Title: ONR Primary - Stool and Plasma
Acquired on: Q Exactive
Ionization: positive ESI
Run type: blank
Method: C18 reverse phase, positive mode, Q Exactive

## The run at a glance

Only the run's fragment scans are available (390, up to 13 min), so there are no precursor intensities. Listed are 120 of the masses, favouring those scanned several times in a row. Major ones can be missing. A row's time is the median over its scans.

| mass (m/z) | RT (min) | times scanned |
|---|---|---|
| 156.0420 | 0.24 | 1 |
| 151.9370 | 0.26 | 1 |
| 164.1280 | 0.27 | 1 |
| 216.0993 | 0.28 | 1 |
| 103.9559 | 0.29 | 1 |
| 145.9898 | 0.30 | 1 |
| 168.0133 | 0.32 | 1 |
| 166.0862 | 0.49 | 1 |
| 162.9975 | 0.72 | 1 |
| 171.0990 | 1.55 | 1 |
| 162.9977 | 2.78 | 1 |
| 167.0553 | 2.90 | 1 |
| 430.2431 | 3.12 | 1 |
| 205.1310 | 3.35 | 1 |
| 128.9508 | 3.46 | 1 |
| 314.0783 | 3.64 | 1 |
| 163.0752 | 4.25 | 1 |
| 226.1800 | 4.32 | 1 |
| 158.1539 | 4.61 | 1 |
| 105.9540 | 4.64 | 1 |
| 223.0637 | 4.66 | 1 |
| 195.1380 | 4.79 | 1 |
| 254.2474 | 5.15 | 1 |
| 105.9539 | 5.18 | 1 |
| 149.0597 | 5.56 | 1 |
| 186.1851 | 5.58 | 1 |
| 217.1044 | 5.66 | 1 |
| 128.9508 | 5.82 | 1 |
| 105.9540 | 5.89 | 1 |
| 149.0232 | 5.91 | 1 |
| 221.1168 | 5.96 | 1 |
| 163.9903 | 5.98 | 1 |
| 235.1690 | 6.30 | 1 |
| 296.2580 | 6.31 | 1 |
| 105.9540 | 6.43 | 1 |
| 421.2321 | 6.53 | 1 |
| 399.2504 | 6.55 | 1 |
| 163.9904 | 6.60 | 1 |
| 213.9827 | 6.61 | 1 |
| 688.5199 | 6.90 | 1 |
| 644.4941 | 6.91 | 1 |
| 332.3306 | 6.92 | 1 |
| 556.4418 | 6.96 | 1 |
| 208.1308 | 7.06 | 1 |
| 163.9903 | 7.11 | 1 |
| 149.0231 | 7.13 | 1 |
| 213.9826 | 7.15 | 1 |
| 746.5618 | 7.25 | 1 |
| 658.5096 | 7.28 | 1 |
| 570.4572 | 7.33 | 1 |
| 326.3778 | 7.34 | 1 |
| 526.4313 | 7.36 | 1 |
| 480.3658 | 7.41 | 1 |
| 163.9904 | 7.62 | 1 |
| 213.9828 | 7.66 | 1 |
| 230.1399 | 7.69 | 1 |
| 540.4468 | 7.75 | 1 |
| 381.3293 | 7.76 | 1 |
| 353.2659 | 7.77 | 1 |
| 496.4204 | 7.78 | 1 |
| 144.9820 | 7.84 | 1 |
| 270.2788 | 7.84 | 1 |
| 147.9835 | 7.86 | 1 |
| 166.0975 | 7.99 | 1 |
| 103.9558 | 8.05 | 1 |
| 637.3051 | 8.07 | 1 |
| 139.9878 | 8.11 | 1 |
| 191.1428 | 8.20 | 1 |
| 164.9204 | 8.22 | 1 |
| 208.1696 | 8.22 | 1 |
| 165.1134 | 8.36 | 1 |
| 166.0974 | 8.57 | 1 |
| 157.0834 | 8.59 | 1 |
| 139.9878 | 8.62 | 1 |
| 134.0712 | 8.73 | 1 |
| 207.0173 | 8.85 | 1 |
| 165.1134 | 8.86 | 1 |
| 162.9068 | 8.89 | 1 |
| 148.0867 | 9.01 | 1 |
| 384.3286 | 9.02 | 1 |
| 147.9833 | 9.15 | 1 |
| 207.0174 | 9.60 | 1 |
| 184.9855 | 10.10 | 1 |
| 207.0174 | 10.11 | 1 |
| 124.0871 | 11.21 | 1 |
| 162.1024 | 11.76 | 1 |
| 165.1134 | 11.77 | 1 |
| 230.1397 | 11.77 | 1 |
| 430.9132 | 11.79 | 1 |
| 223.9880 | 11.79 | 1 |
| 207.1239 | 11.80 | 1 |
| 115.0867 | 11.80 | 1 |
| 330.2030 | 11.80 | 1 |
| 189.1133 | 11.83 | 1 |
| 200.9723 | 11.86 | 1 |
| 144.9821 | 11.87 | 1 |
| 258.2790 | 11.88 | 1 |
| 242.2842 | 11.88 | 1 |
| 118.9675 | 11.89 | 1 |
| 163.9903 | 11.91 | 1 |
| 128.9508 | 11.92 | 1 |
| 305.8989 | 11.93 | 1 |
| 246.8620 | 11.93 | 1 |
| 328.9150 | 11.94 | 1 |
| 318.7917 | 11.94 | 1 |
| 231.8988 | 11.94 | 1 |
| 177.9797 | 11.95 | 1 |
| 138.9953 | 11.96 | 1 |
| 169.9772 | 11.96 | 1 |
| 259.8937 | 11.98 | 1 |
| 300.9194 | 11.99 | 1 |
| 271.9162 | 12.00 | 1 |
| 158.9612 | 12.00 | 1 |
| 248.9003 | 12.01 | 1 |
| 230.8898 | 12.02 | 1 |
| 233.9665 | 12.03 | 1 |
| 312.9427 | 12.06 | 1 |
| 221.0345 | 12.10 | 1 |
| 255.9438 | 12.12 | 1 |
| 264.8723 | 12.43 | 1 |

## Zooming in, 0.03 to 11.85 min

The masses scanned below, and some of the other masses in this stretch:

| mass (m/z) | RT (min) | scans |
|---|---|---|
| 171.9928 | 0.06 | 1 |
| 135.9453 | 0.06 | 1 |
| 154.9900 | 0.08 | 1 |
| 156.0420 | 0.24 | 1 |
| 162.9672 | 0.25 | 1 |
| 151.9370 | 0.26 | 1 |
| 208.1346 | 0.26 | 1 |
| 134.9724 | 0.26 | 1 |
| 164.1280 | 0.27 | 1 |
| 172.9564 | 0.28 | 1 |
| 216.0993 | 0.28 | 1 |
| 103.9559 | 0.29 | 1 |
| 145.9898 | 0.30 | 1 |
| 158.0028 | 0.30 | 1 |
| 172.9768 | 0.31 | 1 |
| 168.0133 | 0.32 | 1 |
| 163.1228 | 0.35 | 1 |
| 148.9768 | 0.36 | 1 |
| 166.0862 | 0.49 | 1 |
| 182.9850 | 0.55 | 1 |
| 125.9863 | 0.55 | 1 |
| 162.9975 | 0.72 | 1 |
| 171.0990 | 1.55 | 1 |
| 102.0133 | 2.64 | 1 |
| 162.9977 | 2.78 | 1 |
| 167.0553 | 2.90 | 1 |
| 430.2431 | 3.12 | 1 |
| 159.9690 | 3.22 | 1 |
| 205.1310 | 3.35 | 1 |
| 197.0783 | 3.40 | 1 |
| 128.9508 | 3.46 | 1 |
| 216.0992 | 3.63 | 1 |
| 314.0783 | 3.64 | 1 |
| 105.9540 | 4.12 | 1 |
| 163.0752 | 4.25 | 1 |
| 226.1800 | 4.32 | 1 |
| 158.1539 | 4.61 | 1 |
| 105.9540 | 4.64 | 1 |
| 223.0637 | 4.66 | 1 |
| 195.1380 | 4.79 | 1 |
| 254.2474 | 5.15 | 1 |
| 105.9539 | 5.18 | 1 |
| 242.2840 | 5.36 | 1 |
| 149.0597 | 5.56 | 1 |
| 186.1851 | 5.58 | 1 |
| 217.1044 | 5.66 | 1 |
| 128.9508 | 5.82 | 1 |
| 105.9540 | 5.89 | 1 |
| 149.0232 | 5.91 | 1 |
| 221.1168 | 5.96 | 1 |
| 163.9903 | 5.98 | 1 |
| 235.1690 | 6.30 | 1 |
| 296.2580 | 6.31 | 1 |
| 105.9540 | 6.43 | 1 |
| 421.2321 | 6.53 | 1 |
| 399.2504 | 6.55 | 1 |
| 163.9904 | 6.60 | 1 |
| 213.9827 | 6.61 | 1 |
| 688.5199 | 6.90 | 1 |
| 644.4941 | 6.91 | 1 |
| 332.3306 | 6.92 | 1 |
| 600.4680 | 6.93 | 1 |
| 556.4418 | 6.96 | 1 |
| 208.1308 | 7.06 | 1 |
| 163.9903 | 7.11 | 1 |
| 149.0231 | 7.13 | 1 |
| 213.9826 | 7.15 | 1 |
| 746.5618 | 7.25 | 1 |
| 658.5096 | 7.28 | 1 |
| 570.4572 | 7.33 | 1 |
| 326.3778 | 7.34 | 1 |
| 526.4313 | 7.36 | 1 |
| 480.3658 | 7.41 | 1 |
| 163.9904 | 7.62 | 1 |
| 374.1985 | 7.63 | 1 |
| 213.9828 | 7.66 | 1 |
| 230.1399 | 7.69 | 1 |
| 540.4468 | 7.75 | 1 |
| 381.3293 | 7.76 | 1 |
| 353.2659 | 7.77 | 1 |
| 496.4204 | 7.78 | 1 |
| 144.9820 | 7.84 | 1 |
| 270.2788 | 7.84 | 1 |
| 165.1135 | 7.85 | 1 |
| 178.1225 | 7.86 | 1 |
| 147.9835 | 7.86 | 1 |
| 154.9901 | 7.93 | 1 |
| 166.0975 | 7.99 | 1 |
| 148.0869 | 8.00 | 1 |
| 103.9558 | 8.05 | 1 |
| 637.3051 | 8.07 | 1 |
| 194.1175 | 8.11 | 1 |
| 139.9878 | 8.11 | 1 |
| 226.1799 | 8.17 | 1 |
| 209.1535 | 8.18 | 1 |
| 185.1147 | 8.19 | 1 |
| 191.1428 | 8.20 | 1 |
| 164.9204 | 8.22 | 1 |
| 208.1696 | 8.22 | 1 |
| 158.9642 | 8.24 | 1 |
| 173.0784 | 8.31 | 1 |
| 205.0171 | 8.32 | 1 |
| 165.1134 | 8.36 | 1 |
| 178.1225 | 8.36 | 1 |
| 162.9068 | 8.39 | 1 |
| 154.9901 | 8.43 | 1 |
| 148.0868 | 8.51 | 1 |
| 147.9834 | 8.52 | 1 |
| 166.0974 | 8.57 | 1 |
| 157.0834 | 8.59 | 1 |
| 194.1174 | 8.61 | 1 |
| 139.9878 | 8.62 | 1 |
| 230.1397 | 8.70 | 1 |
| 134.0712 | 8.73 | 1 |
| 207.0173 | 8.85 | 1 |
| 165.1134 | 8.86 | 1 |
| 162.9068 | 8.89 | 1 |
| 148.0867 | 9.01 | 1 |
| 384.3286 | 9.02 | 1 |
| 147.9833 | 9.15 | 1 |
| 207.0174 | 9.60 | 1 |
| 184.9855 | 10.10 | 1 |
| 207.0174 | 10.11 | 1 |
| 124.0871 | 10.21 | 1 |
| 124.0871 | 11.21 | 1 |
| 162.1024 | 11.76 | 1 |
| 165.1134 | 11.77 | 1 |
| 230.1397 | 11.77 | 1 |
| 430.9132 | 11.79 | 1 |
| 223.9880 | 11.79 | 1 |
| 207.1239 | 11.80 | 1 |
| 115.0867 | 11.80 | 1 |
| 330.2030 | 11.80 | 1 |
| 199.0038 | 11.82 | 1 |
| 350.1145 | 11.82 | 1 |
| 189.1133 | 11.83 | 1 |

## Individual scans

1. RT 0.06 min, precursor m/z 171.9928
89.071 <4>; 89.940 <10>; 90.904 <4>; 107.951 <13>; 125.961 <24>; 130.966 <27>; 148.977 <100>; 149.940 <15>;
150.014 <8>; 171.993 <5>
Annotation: Likely inorganic or metal-containing ion. Estimated probability 0.80.

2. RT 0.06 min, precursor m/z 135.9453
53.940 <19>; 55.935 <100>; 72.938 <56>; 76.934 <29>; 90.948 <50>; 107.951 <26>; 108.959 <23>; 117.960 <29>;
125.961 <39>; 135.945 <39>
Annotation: Likely inorganic or metal-containing ion. Estimated probability 0.80.

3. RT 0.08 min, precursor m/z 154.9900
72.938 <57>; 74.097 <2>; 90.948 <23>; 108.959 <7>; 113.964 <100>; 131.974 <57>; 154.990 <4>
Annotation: Likely inorganic or metal-containing ion. Estimated probability 0.80.

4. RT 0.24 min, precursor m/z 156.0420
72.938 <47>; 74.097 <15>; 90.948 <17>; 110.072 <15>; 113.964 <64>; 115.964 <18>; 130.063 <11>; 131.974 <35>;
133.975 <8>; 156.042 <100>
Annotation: No confident match or formula.

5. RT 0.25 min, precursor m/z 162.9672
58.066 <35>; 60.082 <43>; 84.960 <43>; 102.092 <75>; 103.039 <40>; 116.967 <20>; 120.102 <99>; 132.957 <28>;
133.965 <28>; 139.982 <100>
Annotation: Likely inorganic or metal-containing ion. Estimated probability 0.65.

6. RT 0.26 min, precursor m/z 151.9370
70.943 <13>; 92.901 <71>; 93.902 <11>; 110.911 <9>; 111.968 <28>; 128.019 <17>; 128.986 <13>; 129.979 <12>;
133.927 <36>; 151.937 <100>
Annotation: Likely inorganic or metal-containing ion. Estimated probability 0.80.

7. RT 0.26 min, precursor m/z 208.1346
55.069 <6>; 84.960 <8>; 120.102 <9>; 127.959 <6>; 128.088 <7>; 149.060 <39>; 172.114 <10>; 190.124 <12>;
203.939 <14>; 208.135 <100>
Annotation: Losses from the precursor: H2O to 190.124, 2 H2O to 172.114.

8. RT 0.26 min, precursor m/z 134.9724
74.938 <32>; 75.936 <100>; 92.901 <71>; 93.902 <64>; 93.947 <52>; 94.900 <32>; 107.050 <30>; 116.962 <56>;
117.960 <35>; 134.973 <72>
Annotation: Likely inorganic or metal-containing ion. Estimated probability 0.80.

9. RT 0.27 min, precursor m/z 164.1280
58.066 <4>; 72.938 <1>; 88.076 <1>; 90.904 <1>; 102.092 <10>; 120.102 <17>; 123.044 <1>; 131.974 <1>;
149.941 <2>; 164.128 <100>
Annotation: Likely tris(2-hydroxyethyl)-methylazanium, C[N+](CCO)(CCO)CCO (C7H18NO3, [M]+). Estimated probability 0.73. Class: Organonitrogen compounds.
Structure candidates for C7H18NO3 [M]+, most likely first: tris(2-hydroxyethyl)-methylazanium, C[N+](CCO)(CCO)CCO: 0.73; other: 0.27
Peak formulas, by exact mass: 58.066 = C3H8N+; 88.076 = C4H10NO+ (C3H8O2 lost); 102.092 = C5H12NO+ (C2H6O2 lost); 120.102 = C5H14NO2+ (C2H4O lost); 164.128 = C7H18NO3+ precursor

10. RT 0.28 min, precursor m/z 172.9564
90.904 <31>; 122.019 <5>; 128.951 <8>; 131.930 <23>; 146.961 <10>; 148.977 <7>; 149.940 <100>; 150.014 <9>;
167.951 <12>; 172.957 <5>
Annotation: Likely inorganic or metal-containing ion. Estimated probability 0.80.

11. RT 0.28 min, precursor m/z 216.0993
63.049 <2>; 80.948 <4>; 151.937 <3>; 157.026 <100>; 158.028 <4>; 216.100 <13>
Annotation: The ion is C11H15NNaO2+. This scan alone may not settle the call. Estimated probability 0.90.
Peak formulas, by exact mass: 157.026 = C8H6NaO2+ (C3H9N lost); 216.100 = C11H15NNaO2+ precursor

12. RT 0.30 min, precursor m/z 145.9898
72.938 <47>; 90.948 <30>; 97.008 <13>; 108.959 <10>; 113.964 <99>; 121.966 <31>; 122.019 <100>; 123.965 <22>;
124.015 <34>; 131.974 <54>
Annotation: Likely inorganic or metal-containing ion. Estimated probability 0.80.

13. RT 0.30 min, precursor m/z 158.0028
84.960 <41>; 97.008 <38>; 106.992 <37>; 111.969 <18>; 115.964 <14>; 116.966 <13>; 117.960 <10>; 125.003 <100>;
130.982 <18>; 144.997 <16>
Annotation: No confident match or formula.

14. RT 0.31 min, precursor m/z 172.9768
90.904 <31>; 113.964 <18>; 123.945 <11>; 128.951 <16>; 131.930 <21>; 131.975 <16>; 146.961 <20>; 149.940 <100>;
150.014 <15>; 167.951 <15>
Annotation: Likely inorganic or metal-containing ion. Estimated probability 0.80.

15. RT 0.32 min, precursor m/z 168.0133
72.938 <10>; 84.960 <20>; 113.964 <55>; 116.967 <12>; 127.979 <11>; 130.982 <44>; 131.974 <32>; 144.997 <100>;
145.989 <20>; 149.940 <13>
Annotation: Likely inorganic or metal-containing ion. Estimated probability 0.80.

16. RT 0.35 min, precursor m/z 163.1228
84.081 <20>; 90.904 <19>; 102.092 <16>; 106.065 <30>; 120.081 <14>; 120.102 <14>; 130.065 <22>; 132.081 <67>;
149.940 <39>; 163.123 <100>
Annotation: Tentatively Metanicotine, CNCCC=Cc1cccnc1 or a related isomer (C10H14N2, [M+H]+).

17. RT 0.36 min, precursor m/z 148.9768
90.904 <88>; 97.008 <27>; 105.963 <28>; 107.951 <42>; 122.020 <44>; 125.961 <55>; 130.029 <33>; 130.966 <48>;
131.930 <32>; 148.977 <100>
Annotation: Likely inorganic or metal-containing ion. Estimated probability 0.80.

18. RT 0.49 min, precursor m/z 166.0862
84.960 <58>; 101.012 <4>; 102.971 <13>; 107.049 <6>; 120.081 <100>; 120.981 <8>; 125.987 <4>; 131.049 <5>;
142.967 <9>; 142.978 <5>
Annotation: Likely Phenylalanine, NC(Cc1ccccc1)C(=O)O (C9H11NO2, [M+H]+). This scan alone may not settle the call. Estimated probability 0.82.
Structure candidates for C9H11NO2 [M+H]+, most likely first: Phenylalanine, NC(Cc1ccccc1)C(=O)O: 0.82; other: 0.18
Peak formulas, by exact mass: 107.049 = C7H7O+ (C2H5NO lost); 120.081 = C8H10N+ phenylalanine immonium; 131.049 = C9H7O+ (H2O + NH3 lost)

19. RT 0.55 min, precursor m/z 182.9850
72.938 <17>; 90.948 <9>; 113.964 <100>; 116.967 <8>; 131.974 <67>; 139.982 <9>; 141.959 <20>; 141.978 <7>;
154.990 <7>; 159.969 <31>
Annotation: Likely inorganic or metal-containing ion. Estimated probability 0.80.

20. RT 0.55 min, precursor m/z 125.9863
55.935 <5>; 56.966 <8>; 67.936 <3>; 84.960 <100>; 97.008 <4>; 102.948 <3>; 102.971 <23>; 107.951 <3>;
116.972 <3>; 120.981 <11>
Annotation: Likely inorganic or metal-containing ion. Estimated probability 0.80.

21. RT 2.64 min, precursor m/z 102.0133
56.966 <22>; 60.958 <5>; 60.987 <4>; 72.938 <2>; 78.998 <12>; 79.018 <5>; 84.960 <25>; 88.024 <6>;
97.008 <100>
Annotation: Likely inorganic or metal-containing ion. Estimated probability 0.80.

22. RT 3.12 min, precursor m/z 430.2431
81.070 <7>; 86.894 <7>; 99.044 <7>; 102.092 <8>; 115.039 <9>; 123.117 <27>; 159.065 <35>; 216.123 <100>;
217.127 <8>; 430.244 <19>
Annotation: Likely COC(=O)CCC(=O)OCCN1C(C)(C)CC(OC(=O)CCC(=O)OC)CC1(C)C (C21H35NO8, [M+H]+). Estimated probability 0.77. Class: Carboxylic acids and derivatives.
Structure candidates for C21H35NO8 [M+H]+, most likely first: COC(=O)CCC(=O)OCCN1C(C)(C)CC(OC(=O)CCC(=O)OC)CC1(C)C: 0.77; other: 0.23
Peak formulas, by exact mass: 81.070 = C6H9+; 99.044 = C5H7O2+; 102.092 = C5H12NO+; 115.039 = C5H7O3+; 123.117 = C9H15+; 159.065 = C7H11O4+; 216.123 = C10H18NO4+; 430.244 = C21H36NO8+ precursor

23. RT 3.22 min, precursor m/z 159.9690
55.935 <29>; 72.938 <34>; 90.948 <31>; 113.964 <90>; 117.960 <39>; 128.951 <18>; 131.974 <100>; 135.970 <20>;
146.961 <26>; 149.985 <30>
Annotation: Likely inorganic or metal-containing ion. Estimated probability 0.80.

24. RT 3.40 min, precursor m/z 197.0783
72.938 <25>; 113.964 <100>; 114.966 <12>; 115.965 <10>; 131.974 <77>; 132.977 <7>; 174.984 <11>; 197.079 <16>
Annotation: Likely inorganic or metal-containing ion. Estimated probability 0.80.

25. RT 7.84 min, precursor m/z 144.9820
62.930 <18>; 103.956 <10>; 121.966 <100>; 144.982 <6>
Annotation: Likely inorganic or metal-containing ion. Estimated probability 0.80.

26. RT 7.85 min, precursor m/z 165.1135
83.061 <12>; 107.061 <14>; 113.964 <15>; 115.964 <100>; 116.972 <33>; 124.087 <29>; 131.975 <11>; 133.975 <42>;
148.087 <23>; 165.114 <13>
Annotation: Best ion formula, uncertain: C8H13N4+. Some main peaks are unassigned, so the spectrum may be mixed.

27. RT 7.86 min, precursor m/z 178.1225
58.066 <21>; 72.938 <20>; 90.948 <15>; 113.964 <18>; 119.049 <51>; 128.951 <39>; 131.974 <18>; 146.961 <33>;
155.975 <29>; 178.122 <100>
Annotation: The ion is C11H16NO+. Some main peaks are unassigned, so the spectrum may be mixed.

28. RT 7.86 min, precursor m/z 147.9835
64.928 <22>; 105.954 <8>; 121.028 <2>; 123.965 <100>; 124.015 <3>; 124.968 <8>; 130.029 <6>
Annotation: Likely inorganic or metal-containing ion. Estimated probability 0.80.

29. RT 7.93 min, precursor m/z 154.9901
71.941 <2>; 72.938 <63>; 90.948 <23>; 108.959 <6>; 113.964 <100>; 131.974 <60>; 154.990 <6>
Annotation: Likely inorganic or metal-containing ion. Estimated probability 0.80.

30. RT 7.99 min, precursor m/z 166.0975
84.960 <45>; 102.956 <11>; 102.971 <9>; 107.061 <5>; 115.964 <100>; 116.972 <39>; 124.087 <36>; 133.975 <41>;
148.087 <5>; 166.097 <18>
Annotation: Best ion formula, uncertain: C8H12N3O+. This scan alone may not settle the call. Some main peaks are unassigned, so the spectrum may be mixed.

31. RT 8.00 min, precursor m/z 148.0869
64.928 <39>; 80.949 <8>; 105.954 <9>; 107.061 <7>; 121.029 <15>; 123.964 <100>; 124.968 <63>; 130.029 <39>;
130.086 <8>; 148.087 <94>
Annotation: Best ion formula, uncertain: C8H10N3+. This scan alone may not settle the call. Some main peaks are unassigned, so the spectrum may be mixed.

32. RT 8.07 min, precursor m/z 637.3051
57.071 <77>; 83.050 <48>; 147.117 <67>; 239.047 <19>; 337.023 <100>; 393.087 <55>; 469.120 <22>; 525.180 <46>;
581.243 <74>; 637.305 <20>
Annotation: Tentatively CC(C)(C)c1ccc(OP2(=O)OCC3(CO2)COP(=O)(Oc2ccc(C(C)(C)C)cc2C(C)(C)C)OC3)c(C(C)(C)C)c1 (C33H50O8P2, [M+H]+). Estimated probability 0.64. Class: Organic phosphoric acids and derivatives.
Structure candidates for C33H50O8P2 [M+H]+, most likely first: CC(C)(C)c1ccc(OP2(=O)OCC3(CO2)COP(=O)(Oc2ccc(C(C)(C)C)cc2C(C)(C)C)OC3)c(C(C)(C)C)c1: 0.64; other: 0.36
Peak formulas, by exact mass: 57.071 = C4H9+; 83.050 = C5H7O+; 147.117 = C11H15+; 239.047 = C11H12O4P+; 337.023 = C11H15O8P2+; 393.087 = C15H23O8P2+; 469.120 = C21H27O8P2+; 525.180 = C25H35O8P2+; 581.243 = C29H43O8P2+ (C4H8 lost); 637.305 = C33H51O8P2+ precursor

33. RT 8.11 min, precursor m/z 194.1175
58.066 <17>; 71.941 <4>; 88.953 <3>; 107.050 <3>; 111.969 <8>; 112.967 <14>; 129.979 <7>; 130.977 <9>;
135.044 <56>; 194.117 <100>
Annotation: Tentatively (4-carboxyphenyl)methyl-trimethylazanium, C[N+](C)(C)Cc1ccc(C(=O)O)cc1 (C11H16NO2, [M]+). Estimated probability 0.51.
Structure candidates for C11H16NO2 [M]+, most likely first: (4-carboxyphenyl)methyl-trimethylazanium, C[N+](C)(C)Cc1ccc(C(=O)O)cc1: 0.51; other: 0.49
Peak formulas, by exact mass: 58.066 = C3H8N+; 107.050 = C7H7O+ (C4H9NO lost); 135.044 = C8H7O2+ (C3H9N lost); 194.117 = C11H16NO2+ precursor

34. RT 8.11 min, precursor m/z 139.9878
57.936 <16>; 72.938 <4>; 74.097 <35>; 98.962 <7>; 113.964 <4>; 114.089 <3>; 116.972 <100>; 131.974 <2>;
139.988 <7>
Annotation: Likely inorganic or metal-containing ion. Estimated probability 0.80.

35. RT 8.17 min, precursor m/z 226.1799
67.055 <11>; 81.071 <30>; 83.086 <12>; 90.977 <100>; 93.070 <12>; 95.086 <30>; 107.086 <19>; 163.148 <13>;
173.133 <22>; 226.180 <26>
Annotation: The ion is C13H24NO2+. Estimated probability 1.00.
Peak formulas, by exact mass: 67.055 = C5H7+; 81.071 = C6H9+; 83.086 = C6H11+; 93.070 = C7H9+; 95.086 = C7H11+; 107.086 = C8H11+; 163.148 = C12H19+ (CH5NO2 lost); 173.133 = C13H17+ (2 H2O + NH3 lost); 226.180 = C13H24NO2+ precursor

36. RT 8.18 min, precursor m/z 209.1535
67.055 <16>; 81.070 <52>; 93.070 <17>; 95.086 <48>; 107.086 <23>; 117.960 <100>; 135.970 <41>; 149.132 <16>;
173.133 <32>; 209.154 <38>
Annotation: The ion is C13H21O2+. Estimated probability 0.99.
Peak formulas, by exact mass: 67.055 = C5H7+; 81.070 = C6H9+; 93.070 = C7H9+; 95.086 = C7H11+; 107.086 = C8H11+; 149.132 = C11H17+ (C2H4O2 lost); 173.133 = C13H17+ (2 H2O lost); 209.154 = C13H21O2+ precursor

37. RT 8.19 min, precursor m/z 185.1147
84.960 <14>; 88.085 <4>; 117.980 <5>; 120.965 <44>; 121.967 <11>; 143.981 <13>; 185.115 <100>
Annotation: Likely inorganic or metal-containing ion. This scan alone may not settle the call. Estimated probability 0.78.

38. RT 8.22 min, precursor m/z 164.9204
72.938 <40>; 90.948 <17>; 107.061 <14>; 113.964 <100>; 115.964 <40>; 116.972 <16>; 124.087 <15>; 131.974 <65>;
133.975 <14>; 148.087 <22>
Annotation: Unknown.

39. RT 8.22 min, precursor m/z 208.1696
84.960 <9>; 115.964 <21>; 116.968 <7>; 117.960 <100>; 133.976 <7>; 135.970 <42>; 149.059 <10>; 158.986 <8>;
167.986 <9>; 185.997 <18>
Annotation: The ion is C13H22NO+. This scan alone may not settle the call. Some main peaks are unassigned, so the spectrum may be mixed.

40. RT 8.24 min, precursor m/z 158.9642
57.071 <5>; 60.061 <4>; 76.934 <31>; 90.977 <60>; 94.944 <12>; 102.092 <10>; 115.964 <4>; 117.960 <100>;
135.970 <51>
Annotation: Likely salt cluster ion. Estimated probability 0.80.

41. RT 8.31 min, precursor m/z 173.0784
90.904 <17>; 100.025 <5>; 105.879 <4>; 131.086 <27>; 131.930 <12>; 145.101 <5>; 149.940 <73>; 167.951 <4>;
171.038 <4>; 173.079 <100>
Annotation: Best ion formula, uncertain: C6H14NaO4+.

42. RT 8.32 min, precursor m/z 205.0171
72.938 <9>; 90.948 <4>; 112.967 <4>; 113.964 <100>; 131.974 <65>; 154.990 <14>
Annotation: Likely inorganic or metal-containing ion. Estimated probability 0.80.

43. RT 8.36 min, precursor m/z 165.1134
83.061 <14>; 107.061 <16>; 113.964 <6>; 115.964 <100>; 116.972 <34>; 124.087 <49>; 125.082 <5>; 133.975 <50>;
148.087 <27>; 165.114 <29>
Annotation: Best ion formula, uncertain: C8H13N4+. Some main peaks are unassigned, so the spectrum may be mixed.

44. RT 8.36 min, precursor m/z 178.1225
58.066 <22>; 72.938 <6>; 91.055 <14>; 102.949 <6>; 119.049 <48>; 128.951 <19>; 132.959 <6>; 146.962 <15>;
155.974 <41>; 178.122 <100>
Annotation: The ion is C11H16NO+.

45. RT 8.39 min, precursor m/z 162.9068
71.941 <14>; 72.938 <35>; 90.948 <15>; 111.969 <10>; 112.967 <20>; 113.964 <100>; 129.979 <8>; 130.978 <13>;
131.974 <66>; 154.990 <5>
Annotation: Likely inorganic or metal-containing ion. Estimated probability 0.80.

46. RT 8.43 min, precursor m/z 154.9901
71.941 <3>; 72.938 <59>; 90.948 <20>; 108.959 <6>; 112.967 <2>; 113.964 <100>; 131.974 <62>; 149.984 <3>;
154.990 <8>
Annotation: Likely inorganic or metal-containing ion. Estimated probability 0.80.

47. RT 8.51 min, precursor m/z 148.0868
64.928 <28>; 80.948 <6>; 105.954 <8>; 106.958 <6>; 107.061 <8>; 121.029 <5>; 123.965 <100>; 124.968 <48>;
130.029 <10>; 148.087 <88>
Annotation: Best ion formula, uncertain: C8H10N3+. Some main peaks are unassigned, so the spectrum may be mixed.

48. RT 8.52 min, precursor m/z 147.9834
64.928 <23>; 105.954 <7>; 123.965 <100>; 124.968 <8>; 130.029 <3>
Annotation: Likely inorganic or metal-containing ion. Estimated probability 0.80.

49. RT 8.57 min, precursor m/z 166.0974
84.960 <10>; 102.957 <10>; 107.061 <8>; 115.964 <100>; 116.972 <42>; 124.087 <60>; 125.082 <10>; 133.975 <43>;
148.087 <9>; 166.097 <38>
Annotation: The ion is C8H12N3O+. This scan alone may not settle the call. Some main peaks are unassigned, so the spectrum may be mixed.

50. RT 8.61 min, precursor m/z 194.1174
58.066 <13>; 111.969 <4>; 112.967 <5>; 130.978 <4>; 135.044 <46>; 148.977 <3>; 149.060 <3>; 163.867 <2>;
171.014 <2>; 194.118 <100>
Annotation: The ion is C11H16NO2+. This scan alone may not settle the call. Estimated probability 0.97.
Structure candidates for C11H16NO2 [M]+, most likely first: (4-carboxyphenyl)methyl-trimethylazanium, C[N+](C)(C)Cc1ccc(C(=O)O)cc1: 0.47; other: 0.53
Peak formulas, by exact mass: 58.066 = C3H8N+; 135.044 = C8H7O2+ (C3H9N lost); 149.060 = C9H9O2+ (C2H7N lost); 194.118 = C11H16NO2+ precursor

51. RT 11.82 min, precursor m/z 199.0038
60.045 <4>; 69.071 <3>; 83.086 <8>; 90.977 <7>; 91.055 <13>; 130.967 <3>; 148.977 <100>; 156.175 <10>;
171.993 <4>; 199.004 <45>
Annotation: Not annotated.

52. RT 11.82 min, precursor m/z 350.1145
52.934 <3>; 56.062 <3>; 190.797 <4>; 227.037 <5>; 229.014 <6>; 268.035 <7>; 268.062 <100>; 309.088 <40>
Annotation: Ranked ion formulas (unconfirmed): C17H21NO5P+, score 0.60. Top candidate: [M+H]+ of C17H20NO5P.

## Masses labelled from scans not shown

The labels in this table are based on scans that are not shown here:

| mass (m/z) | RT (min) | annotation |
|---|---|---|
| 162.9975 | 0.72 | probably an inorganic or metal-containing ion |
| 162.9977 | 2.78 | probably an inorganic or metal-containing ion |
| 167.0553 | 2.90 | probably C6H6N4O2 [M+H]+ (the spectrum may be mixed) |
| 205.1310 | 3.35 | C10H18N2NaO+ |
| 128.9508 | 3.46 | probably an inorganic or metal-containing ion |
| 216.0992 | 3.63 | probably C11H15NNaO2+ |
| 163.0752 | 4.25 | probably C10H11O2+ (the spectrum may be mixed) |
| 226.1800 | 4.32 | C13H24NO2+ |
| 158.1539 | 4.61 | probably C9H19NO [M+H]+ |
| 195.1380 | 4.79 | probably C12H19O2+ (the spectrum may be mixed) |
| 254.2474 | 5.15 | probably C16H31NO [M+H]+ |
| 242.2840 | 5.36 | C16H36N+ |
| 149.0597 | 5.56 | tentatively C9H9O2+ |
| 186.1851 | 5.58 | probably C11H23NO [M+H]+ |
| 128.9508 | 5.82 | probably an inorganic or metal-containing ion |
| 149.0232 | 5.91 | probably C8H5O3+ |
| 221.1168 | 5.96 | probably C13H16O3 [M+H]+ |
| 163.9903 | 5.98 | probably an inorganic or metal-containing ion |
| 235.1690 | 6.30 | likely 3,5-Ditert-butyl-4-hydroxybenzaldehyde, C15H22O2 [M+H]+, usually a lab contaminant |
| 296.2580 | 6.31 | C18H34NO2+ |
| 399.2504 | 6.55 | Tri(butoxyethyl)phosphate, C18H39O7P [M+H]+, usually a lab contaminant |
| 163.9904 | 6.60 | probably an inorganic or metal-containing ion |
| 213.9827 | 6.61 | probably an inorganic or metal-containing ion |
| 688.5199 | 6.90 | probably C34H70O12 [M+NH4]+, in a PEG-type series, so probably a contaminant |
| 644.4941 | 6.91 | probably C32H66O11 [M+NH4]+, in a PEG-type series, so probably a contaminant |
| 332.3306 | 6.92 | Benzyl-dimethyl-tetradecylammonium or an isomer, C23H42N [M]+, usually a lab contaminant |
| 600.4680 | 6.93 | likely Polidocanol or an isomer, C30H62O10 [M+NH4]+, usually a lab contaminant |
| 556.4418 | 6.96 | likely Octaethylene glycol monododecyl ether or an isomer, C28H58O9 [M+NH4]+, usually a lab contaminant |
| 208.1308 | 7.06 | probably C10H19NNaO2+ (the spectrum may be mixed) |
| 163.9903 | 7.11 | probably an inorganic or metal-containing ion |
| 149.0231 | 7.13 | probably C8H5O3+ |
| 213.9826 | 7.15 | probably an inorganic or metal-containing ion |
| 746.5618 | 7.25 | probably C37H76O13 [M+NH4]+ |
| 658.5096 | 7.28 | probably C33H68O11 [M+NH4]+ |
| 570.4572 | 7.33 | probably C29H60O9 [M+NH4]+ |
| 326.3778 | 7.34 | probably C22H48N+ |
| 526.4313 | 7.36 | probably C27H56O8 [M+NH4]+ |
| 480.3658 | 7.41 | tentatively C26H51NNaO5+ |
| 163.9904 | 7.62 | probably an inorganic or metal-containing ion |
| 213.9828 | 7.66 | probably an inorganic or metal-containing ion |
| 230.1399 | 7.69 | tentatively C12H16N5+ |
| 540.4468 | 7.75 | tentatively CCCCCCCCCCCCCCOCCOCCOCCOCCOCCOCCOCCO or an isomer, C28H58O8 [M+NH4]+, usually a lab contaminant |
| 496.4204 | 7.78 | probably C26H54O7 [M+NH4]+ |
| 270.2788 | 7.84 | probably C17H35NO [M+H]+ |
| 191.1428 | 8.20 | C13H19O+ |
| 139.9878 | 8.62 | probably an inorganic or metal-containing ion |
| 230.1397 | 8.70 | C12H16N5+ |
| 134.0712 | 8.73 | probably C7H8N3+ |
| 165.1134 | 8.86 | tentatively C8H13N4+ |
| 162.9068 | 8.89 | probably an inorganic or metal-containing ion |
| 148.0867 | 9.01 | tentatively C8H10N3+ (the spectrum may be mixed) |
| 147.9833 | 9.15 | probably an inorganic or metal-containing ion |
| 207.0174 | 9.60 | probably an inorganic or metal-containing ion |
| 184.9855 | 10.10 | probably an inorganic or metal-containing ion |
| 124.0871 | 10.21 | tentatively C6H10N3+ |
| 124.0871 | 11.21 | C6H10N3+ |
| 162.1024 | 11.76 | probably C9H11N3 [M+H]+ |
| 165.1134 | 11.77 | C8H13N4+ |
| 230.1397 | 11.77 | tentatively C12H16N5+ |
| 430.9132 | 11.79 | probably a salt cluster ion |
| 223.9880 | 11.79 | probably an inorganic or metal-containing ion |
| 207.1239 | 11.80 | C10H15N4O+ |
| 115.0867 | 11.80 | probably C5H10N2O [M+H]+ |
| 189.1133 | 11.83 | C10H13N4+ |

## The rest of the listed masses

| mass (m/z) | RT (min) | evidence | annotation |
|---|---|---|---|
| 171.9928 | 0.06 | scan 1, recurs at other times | probably an inorganic or metal-containing ion (perhaps background, or a peak's tail) |
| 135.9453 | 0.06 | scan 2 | probably an inorganic or metal-containing ion |
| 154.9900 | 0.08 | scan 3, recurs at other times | probably an inorganic or metal-containing ion (perhaps background, or a peak's tail) |
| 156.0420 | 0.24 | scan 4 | unassigned |
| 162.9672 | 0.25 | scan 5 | probably an inorganic or metal-containing ion |
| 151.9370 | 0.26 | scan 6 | probably an inorganic or metal-containing ion |
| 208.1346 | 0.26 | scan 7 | unassigned |
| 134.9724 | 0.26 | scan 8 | probably an inorganic or metal-containing ion |
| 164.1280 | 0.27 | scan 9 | likely tris(2-hydroxyethyl)-methylazanium, C7H18NO3 [M]+, usually a lab contaminant |
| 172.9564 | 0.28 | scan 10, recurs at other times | probably an inorganic or metal-containing ion (perhaps background, or a peak's tail) |
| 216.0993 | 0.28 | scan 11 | probably C11H15NNaO2+ |
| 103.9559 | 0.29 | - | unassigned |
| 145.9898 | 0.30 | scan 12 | probably an inorganic or metal-containing ion |
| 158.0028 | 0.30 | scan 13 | unassigned |
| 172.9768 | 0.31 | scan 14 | probably an inorganic or metal-containing ion |
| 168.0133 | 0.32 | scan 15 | probably an inorganic or metal-containing ion |
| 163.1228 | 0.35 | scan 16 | tentatively Metanicotine or an isomer, C10H14N2 [M+H]+ |
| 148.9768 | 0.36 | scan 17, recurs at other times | probably an inorganic or metal-containing ion (perhaps background, or a peak's tail) |
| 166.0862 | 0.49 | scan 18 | likely Phenylalanine, C9H11NO2 [M+H]+ |
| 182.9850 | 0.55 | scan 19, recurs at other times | probably an inorganic or metal-containing ion (perhaps background, or a peak's tail) |
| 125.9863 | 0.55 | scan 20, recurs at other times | probably an inorganic or metal-containing ion (perhaps background, or a peak's tail) |
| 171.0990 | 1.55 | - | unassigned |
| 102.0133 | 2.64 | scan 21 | probably an inorganic or metal-containing ion |
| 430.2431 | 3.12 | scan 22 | likely COC(=O)CCC(=O)OCCN1C(C)(C)CC(OC(=O)CCC(=O)OC)CC1(C)C, C21H35NO8 [M+H]+, usually a lab contaminant |
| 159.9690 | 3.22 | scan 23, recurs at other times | probably an inorganic or metal-containing ion (perhaps background, or a peak's tail) |
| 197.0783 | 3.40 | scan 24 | probably an inorganic or metal-containing ion |
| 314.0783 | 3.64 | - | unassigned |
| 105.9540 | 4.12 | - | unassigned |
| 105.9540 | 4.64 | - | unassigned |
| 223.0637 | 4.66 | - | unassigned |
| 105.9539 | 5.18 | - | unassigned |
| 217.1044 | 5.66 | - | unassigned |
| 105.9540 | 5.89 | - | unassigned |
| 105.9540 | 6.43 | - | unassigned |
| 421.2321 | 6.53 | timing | probably [M+Na]+ of the molecule that gives 399.2504 (Tri(butoxyethyl)phosphate), usually a lab contaminant |
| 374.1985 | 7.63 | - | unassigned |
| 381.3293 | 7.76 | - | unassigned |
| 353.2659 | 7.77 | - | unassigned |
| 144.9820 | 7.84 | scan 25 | probably an inorganic or metal-containing ion |
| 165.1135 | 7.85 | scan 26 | tentatively C8H13N4+ (the spectrum may be mixed) |
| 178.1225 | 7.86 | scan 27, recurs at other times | probably C11H16NO+ (the spectrum may be mixed) (perhaps background, or a peak's tail) |
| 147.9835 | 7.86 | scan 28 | probably an inorganic or metal-containing ion |
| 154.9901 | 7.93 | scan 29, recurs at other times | probably an inorganic or metal-containing ion (perhaps background, or a peak's tail) |
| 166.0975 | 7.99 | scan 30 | tentatively C8H12N3O+ (the spectrum may be mixed) |
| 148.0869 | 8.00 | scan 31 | tentatively C8H10N3+ (the spectrum may be mixed) |
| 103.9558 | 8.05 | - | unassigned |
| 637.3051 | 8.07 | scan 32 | tentatively CC(C)(C)c1ccc(OP2(=O)OCC3(CO2)COP(=O)(Oc2ccc(C(C)(C)C)cc2C(C)(C)C)OC3)c(C(C)(C)C)c1, C33H50O8P2 [M+H]+, usually a lab contaminant |
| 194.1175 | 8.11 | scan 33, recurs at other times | tentatively (4-carboxyphenyl)methyl-trimethylazanium, C11H16NO2 [M]+, usually a lab contaminant (perhaps background, or a peak's tail) |
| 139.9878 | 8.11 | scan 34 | probably an inorganic or metal-containing ion |
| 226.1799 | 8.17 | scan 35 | C13H24NO2+ |
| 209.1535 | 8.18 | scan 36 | C13H21O2+ |
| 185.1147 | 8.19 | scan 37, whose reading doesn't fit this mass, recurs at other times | unassigned (perhaps background, or a peak's tail) |
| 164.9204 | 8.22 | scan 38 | unassigned |
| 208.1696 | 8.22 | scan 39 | probably C13H22NO+ (the spectrum may be mixed) |
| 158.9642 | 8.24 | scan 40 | probably a salt cluster ion |
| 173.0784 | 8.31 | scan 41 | tentatively C6H14NaO4+ |
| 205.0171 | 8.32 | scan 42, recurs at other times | probably an inorganic or metal-containing ion (perhaps background, or a peak's tail) |
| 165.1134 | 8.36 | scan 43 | tentatively C8H13N4+ (the spectrum may be mixed) |
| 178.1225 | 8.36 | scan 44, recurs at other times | probably C11H16NO+ (perhaps background, or a peak's tail) |
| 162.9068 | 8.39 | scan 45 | probably an inorganic or metal-containing ion |
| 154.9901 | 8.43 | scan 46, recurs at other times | probably an inorganic or metal-containing ion (perhaps background, or a peak's tail) |
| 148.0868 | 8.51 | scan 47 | tentatively C8H10N3+ (the spectrum may be mixed) |
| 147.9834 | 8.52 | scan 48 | probably an inorganic or metal-containing ion |
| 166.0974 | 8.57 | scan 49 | probably C8H12N3O+ (the spectrum may be mixed) |
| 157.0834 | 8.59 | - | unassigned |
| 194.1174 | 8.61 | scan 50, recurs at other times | probably C11H16NO2+ (perhaps background, or a peak's tail) |
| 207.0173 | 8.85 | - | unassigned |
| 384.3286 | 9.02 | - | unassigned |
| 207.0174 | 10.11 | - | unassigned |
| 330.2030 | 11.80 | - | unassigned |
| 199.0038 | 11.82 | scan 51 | unassigned |
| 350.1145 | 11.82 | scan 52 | unassigned |

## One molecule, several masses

- At 6.55 min, 2 masses probably come from one molecule, Tri(butoxyethyl)phosphate (C18H39O7P), usually a lab contaminant: 399.2504 [M+H]+ and 421.2321 [M+Na]+.